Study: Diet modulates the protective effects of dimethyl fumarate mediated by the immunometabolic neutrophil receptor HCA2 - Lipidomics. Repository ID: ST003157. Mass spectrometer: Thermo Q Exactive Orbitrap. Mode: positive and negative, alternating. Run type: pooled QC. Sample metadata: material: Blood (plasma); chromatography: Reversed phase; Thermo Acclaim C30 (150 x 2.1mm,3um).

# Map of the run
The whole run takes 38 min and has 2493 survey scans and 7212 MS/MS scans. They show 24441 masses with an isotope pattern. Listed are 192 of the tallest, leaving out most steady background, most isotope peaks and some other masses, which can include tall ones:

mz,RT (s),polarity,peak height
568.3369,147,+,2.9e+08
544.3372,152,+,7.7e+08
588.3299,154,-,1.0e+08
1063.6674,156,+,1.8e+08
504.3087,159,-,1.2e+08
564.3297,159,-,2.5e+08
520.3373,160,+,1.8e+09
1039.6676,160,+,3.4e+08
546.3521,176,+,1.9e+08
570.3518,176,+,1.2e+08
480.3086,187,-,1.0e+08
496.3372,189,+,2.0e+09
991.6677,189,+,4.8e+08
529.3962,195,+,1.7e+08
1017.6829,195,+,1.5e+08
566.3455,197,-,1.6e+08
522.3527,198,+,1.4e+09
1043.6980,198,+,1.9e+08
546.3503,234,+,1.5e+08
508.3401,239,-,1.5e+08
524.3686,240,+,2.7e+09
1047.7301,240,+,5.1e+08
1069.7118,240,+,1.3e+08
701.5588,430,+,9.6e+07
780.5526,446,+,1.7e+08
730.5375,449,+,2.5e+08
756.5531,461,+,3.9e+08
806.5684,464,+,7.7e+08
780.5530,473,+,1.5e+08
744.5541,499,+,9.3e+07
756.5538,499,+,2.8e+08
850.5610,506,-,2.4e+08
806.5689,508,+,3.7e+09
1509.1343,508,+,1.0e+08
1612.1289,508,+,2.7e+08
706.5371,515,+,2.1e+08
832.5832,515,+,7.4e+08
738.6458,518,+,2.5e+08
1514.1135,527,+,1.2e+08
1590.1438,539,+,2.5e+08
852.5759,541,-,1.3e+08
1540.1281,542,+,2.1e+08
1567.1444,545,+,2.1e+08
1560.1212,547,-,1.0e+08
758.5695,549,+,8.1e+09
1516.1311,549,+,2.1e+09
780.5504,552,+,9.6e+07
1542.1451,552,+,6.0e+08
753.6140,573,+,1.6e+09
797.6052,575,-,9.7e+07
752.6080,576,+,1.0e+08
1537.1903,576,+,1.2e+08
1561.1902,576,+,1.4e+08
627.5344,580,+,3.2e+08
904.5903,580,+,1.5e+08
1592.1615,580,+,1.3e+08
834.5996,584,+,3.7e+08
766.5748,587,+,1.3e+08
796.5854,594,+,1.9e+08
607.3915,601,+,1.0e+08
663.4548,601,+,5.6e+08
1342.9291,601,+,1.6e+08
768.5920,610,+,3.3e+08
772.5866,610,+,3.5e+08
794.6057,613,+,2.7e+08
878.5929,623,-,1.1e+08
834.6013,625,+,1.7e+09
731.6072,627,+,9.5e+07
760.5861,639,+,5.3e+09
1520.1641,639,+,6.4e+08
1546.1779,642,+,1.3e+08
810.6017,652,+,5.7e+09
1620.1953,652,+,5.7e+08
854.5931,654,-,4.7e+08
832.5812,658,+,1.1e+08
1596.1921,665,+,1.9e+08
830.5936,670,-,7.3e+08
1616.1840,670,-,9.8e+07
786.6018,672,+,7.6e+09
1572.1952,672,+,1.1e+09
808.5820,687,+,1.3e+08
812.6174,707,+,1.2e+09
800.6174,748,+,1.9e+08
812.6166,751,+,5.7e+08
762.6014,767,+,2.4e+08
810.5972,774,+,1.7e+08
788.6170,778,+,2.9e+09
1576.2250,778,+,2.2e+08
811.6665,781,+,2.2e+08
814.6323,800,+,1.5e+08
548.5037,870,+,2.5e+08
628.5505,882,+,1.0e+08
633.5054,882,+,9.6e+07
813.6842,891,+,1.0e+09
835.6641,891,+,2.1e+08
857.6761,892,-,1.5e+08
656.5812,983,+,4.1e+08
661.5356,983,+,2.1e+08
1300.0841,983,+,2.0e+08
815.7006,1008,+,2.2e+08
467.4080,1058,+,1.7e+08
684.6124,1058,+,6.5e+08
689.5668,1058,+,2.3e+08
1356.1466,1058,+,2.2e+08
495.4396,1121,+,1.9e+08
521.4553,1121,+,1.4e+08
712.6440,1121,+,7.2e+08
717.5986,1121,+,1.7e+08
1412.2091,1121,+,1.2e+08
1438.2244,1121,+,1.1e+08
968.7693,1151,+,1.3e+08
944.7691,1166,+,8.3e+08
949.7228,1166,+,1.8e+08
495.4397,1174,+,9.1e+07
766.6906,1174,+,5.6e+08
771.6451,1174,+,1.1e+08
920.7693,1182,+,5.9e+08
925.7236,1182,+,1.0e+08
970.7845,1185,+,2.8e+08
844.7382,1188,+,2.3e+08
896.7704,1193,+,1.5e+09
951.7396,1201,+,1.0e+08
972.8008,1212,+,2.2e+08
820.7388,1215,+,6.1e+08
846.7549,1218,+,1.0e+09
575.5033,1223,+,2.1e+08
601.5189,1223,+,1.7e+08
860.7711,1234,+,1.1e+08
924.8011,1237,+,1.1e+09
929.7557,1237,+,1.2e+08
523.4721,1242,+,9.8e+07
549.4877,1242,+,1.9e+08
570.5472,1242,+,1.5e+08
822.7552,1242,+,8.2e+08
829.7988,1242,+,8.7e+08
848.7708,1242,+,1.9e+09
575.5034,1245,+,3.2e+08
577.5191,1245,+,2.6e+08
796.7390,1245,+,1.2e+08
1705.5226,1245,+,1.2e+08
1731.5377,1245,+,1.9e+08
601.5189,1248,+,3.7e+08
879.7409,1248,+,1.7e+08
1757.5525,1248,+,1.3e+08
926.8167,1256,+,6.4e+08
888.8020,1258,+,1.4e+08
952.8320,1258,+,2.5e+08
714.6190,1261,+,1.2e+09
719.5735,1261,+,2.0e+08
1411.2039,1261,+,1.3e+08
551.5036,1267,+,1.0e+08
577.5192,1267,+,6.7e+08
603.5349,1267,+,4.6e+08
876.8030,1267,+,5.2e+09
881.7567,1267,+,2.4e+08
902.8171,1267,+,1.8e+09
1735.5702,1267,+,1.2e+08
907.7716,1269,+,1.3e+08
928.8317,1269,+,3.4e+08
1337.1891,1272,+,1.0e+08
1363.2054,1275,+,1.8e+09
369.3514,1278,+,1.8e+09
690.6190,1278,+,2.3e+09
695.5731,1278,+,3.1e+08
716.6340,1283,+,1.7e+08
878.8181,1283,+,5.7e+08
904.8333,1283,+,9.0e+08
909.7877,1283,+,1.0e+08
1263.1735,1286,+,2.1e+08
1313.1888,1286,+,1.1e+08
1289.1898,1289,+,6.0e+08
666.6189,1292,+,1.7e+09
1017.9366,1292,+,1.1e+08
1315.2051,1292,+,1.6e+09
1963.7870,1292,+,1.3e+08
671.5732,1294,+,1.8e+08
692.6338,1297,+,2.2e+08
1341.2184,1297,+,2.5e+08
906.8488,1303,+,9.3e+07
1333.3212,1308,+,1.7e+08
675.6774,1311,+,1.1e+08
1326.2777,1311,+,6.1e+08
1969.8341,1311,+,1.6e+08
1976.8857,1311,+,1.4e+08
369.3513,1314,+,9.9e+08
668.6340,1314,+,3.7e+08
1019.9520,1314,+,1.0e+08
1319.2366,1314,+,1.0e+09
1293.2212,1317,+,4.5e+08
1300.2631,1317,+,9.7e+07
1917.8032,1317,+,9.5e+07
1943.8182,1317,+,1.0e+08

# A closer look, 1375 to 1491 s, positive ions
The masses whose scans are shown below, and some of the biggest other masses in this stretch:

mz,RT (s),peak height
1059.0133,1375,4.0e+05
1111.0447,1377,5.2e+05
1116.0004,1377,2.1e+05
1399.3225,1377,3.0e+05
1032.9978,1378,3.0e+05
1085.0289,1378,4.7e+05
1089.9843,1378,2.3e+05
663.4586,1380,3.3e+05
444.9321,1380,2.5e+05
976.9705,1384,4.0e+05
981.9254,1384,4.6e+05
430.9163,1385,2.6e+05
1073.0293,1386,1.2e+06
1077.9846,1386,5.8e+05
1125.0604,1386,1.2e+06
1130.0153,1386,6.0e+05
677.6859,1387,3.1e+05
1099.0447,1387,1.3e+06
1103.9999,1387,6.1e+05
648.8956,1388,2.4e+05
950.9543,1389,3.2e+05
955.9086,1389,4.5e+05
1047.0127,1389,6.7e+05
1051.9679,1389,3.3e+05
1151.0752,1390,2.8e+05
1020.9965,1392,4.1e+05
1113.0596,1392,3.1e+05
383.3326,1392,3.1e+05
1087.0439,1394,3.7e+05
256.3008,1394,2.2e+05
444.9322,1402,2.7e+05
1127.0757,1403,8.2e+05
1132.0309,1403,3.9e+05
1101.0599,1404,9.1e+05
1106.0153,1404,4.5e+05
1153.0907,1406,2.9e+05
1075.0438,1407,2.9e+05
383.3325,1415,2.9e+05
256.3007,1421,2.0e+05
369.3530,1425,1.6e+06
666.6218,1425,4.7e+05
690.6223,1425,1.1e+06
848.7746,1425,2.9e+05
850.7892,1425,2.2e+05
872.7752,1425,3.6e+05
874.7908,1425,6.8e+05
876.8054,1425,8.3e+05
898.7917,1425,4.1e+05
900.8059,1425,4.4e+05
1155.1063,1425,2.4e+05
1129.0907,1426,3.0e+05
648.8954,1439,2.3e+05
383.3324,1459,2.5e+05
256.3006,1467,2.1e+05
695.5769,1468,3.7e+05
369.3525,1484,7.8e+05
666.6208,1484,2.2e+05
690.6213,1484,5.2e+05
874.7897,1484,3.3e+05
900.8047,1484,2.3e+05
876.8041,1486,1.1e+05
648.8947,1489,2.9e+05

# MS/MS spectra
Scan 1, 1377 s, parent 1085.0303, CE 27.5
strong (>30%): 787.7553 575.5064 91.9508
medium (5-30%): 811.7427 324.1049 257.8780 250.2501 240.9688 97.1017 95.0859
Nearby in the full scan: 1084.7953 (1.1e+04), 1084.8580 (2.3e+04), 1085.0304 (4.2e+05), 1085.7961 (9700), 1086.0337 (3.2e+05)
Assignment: Low-mass fragments fit 97.1017 C7H13+, 95.0859 C7H11+. No confident formula. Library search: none.

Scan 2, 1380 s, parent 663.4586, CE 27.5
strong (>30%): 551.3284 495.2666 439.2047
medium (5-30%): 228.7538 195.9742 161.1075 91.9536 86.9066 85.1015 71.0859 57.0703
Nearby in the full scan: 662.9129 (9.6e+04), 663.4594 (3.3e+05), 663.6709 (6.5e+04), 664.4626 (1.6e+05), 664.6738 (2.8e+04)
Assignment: Likely Tris(2,4-di-tert-butylphenyl)phosphate, CC(C)(C)c1ccc(OP(=O)(Oc2ccc(C(C)(C)C)cc2C(C)(C)C)Oc2ccc(C(C)(C)C)cc2C(C)(C)C)c(C(C)(C)C)c1 or a close isomer (C42H63O4P, [M+H]+).
Assigned peaks:
551.3284: C34H48O4P+ (loss of C8H16)
495.2666: C30H40O4P+ (loss of C12H24)
439.2047: C26H32O4P+
85.1015: C6H13+
71.0859: C5H11+
57.0703: C4H9+
Ranked candidates for C42H63O4P [M+H]+:
0.37 Tris(2,4-di-tert-butylphenyl)phosphate, CC(C)(C)c1ccc(OP(=O)(Oc2ccc(C(C)(C)C)cc2C(C)(C)C)Oc2ccc(C(C)(C)C)cc2C(C)(C)C)c(C(C)(C)C)c1
0.04 tris(3,5-ditert-butylphenyl) phosphate, CC(C)(C)c1cc(OP(=O)(Oc2cc(C(C)(C)C)cc(C(C)(C)C)c2)Oc2cc(C(C)(C)C)cc(C(C)(C)C)c2)cc(C(C)(C)C)c1
0.59 none of these

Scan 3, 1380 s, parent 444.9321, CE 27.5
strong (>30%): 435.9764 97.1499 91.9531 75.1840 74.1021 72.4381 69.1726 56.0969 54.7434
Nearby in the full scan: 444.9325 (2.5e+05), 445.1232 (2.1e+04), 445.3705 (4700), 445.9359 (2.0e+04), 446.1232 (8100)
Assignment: Reads as inorganic or metal-containing ion. This scan alone may not settle the call.

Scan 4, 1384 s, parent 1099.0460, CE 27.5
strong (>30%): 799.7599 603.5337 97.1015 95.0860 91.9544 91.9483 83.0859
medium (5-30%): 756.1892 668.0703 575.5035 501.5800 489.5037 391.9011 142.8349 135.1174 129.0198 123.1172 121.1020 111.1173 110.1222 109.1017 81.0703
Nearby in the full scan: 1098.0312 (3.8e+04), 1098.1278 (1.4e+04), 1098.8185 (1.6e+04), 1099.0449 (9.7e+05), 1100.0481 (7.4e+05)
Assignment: Low-mass fragments fit 135.1174 C10H15+, 129.0198 C5H5O4+, 123.1172 C9H15+, 121.1020 C9H13+, 111.1173 C8H15+, 109.1017 C8H13+, 97.1015 C7H13+, 95.0860 C7H11+, 83.0859 C6H11+, 81.0703 C6H9+. No confident formula. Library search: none.

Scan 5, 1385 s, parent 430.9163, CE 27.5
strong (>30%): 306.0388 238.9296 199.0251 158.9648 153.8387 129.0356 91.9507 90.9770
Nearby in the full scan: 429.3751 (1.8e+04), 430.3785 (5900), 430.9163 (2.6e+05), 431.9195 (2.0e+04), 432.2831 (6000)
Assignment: Reads as salt cluster ion.

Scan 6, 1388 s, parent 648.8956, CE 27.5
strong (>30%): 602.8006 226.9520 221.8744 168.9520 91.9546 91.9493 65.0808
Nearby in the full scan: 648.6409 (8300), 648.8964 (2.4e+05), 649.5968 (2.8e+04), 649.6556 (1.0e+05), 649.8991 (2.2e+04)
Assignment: Reads as inorganic or metal-containing ion.

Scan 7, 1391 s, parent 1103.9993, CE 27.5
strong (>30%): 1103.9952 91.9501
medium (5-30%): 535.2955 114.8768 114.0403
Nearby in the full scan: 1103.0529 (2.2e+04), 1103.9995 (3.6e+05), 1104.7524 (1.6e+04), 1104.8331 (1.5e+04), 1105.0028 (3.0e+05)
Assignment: The ion is C71H132NaO6+. Another ion of the same compound would help confirm this. Much of the strong signal is not assigned to this ion.

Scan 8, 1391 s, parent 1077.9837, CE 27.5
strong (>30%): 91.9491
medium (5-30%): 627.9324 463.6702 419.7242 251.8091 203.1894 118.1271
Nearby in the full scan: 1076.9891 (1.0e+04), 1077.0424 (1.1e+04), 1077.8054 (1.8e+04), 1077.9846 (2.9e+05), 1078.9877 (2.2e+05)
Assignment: Tentative composition C69H130NaO6+. Another ion of the same compound would help confirm this. Much of the strong signal is not assigned to this ion.

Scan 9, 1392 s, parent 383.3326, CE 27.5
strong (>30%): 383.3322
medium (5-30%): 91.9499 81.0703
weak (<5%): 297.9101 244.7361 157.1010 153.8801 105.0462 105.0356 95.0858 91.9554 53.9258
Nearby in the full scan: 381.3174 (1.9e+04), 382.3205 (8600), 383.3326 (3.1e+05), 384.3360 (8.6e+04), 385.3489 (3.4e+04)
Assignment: Tentative composition C27H43O+. The call may need more than this one scan.

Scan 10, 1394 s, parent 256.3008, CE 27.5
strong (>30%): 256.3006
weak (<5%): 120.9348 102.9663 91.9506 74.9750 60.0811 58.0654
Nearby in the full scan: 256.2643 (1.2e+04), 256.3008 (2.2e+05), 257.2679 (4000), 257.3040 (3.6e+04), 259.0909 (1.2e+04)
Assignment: Tentative composition C17H38N+. This scan alone may not settle the call.

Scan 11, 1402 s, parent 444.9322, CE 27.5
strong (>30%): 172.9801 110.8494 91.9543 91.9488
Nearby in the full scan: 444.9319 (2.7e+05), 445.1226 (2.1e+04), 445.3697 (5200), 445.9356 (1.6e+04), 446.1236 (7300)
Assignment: Reads as inorganic or metal-containing ion.

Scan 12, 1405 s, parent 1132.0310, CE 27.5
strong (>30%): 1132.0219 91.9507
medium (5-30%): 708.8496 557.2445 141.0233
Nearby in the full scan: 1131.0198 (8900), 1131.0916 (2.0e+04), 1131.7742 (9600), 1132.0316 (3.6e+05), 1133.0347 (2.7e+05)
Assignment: Tentative composition C73H136NaO6+. Another ion of the same compound would help confirm this. Much of the strong signal is not assigned to this ion.

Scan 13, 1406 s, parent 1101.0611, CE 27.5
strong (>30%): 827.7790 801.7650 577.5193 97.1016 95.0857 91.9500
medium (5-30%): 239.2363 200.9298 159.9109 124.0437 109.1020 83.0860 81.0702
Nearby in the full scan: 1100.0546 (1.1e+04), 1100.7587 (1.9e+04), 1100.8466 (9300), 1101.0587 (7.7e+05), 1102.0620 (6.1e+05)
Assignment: The ion is C71H138NO6+. Likely class: Glycerolipids.
Assigned peaks:
827.7790: C54H101NO4+•
801.7650: C52H99NO4+•
239.2363: C16H31O+
109.1020: C8H13+
97.1016: C7H13+
95.0857: C7H11+
83.0860: C6H11+
81.0702: C6H9+

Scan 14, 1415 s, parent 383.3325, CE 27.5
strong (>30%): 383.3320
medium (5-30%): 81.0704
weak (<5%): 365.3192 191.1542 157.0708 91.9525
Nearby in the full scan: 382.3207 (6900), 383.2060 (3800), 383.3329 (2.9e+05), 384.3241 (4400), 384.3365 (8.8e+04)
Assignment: Tentative composition C27H43O+. This scan alone may not settle the call.
Assigned peaks:
383.3320: precursor
365.3192: C27H41+ (loss of H2O)
81.0704: C6H9+
Ranked candidates:
0.14 3,5-cholestadien-7-one, CC(C)CCCC(C)C1CCC2C3C(=O)C=C4C=CCCC4(C)C3CCC12C as [M+H]+
0.05 CC(C)CCCC(C)C1CCC2C3C(C=O)=C4C=CCCC4(C)C3CCC12C as [M+H]+
0.05 7-Oxocholesterol, CC(C)CCCC(C)C1CCC2C3C(=O)C=C4CC(O)CCC4(C)C3CCC12C as [M+H-H2O]+
0.76 none of these

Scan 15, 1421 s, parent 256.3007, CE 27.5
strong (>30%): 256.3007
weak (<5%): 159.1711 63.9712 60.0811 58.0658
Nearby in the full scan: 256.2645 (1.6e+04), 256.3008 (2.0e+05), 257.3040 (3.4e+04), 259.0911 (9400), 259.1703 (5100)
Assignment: Tentatively Trimethyltetradecylammonium, CCCCCCCCCCCCCC[N+](C)(C)C or a related isomer (C17H38N, [M]+). Likely class: Organonitrogen compounds.
Assigned peaks:
256.3007: precursor
60.0811: C3H10N+ (loss of C14H28)
58.0658: C3H8N+ (loss of C14H30)

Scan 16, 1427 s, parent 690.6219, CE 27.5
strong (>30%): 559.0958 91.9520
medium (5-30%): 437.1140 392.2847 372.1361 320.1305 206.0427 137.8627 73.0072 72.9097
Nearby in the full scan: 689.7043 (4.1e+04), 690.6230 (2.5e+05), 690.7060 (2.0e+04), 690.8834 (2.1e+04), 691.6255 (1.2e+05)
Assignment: The ion is C47H80NO2+. This scan alone may not settle the call. Much of the strong signal is not assigned to this ion.

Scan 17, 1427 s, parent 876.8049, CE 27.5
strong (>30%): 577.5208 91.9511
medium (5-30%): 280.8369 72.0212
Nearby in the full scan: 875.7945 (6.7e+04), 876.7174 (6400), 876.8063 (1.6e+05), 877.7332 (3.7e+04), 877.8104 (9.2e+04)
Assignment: Tentative composition C55H106NO6+. Much of the strong signal is not assigned to this ion.

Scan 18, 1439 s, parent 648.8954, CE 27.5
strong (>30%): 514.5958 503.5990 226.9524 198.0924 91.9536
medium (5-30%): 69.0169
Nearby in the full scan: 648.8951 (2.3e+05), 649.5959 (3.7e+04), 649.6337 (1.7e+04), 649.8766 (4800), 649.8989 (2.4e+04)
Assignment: Reads as inorganic or metal-containing ion.

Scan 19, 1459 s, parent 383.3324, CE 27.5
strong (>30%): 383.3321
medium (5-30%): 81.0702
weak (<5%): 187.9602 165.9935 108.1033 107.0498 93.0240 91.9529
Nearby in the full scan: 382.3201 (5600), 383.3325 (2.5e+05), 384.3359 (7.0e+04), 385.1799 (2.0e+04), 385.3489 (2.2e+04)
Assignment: The ion is C27H43O+. This scan alone may not settle the call.

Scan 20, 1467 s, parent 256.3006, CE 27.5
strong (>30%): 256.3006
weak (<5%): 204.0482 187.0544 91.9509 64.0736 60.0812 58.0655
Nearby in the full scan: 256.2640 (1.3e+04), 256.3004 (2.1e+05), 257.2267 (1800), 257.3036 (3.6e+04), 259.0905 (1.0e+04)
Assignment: Tentative composition C17H38N+. This scan alone may not settle the call.

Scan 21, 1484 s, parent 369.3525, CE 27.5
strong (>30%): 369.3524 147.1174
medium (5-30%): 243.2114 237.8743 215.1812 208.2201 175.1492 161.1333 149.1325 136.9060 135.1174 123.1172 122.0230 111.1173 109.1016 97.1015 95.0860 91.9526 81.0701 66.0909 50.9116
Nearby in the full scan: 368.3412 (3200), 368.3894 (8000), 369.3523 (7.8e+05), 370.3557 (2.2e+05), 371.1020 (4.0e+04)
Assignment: The ion is C27H45+. Likely class: Steroids and steroid derivatives.
Assigned peaks:
369.3524: precursor
243.2114: C18H27+ (loss of C9H18)
215.1812: C16H23+ (loss of C11H22)
175.1492: C13H19+ (loss of C14H26)
161.1333: C12H17+
149.1325: C11H17+
147.1174: C11H15+
135.1174: C10H15+
123.1172: C9H15+
111.1173: C8H15+
109.1016: C8H13+
97.1015: C7H13+
95.0860: C7H11+
81.0701: C6H9+
Ranked candidates:
0.14 Cholestan-3-One, CC(C)CCCC(C)C1CCC2C3CCC4CC(=O)CCC4(C)C3CCC12C as [M+H-H2O]+
0.05 5-beta-cholestan-3-beta,6-beta-diol, CC(C)CCCC(C)C1CCC2C3CC(O)C4CC(O)CCC4(C)C3CCC12C as [M+H-2H2O]+
0.05 CC(C)CCCC(C)C1CCC2C3CCC4CC(O)CC(O)C4(C)C3CCC12C as [M+H-2H2O]+
0.03 5alpha-Hydroxycholesterol, CC(C)CCCC(C)C1CCC2C3CCC4(O)CC(O)CCC4(C)C3CCC12C as [M+H-2H2O]+
0.03 5beta-cholestane-3alpha,7alpha-diol, CC(C)CCCC(C)C1CCC2C3C(O)CC4CC(O)CCC4(C)C3CCC12C as [M+H-2H2O]+
0.70 none of these

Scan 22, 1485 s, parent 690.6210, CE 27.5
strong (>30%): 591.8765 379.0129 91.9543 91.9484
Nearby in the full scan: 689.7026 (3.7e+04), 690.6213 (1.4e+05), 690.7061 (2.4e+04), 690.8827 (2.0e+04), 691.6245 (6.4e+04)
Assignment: Reads as inorganic or metal-containing ion.

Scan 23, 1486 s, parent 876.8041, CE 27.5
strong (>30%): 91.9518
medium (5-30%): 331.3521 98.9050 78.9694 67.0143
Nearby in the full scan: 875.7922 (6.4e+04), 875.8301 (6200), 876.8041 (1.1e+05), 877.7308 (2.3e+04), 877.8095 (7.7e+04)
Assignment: The ion is C55H106NO6+. This scan alone may not settle the call. Much of the strong signal is not assigned to this ion.

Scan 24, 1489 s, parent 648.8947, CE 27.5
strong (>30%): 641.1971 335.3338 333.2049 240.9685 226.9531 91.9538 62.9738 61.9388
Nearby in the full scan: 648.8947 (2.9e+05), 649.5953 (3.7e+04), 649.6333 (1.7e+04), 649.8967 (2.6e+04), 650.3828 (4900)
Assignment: Likely salt cluster ion: C10H11O18Na10+.

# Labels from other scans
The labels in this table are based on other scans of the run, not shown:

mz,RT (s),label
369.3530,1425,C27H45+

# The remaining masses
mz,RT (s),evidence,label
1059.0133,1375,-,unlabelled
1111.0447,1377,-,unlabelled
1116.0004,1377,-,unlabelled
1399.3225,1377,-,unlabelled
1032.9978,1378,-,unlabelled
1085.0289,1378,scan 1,unlabelled
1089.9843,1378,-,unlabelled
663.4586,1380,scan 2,"likely Tris(2,4-di-tert-butylphenyl)phosphate or an isomer, C42H63O4P [M+H]+, usually a lab contaminant"
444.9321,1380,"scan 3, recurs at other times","probably an inorganic or metal-containing ion (perhaps background, or a peak's tail)"
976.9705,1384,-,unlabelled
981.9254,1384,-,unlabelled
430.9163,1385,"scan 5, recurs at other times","probably a salt cluster ion (perhaps background, or a peak's tail)"
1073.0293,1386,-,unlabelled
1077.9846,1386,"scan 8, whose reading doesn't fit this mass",unlabelled
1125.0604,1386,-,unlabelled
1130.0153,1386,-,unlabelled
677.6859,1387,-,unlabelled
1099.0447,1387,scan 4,unlabelled
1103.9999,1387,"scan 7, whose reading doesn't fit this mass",unlabelled
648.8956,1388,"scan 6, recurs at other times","probably an inorganic or metal-containing ion (perhaps background, or a peak's tail)"
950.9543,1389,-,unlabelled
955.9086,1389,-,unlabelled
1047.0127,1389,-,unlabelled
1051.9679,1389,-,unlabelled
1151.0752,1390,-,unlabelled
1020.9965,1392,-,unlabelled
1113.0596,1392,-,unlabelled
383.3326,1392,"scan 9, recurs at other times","tentatively C27H43O+ (perhaps background, or a peak's tail)"
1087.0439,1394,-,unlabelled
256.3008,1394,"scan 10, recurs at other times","tentatively C17H38N+ (perhaps background, or a peak's tail)"
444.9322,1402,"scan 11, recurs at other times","probably an inorganic or metal-containing ion (perhaps background, or a peak's tail)"
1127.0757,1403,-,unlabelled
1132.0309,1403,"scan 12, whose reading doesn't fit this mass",unlabelled
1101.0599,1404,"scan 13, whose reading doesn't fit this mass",unlabelled
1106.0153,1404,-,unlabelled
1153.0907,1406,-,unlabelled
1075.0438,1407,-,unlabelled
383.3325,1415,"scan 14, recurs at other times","tentatively C27H43O+ (perhaps background, or a peak's tail)"
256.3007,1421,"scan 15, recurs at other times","tentatively Trimethyltetradecylammonium or an isomer, C17H38N [M]+, usually a lab contaminant (perhaps background, or a peak's tail)"
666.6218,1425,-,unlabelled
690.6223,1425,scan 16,probably C47H80NO2+ (the spectrum may be mixed)
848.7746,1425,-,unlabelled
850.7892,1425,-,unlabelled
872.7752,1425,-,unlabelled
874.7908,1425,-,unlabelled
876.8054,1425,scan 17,tentatively C55H106NO6+ (the spectrum may be mixed)
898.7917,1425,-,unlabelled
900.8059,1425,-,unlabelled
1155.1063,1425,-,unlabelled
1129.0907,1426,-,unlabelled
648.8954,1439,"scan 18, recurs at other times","probably an inorganic or metal-containing ion (perhaps background, or a peak's tail)"
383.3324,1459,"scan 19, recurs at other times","probably C27H43O+ (perhaps background, or a peak's tail)"
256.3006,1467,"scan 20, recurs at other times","tentatively C17H38N+ (perhaps background, or a peak's tail)"
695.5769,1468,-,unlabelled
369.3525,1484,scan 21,C27H45+
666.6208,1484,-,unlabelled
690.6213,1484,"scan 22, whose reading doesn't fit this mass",unlabelled
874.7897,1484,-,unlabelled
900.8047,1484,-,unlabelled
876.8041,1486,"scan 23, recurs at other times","probably C55H106NO6+ (the spectrum may be mixed) (perhaps background, or a peak's tail)"
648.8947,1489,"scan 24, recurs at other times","probably a salt cluster ion (perhaps background, or a peak's tail)"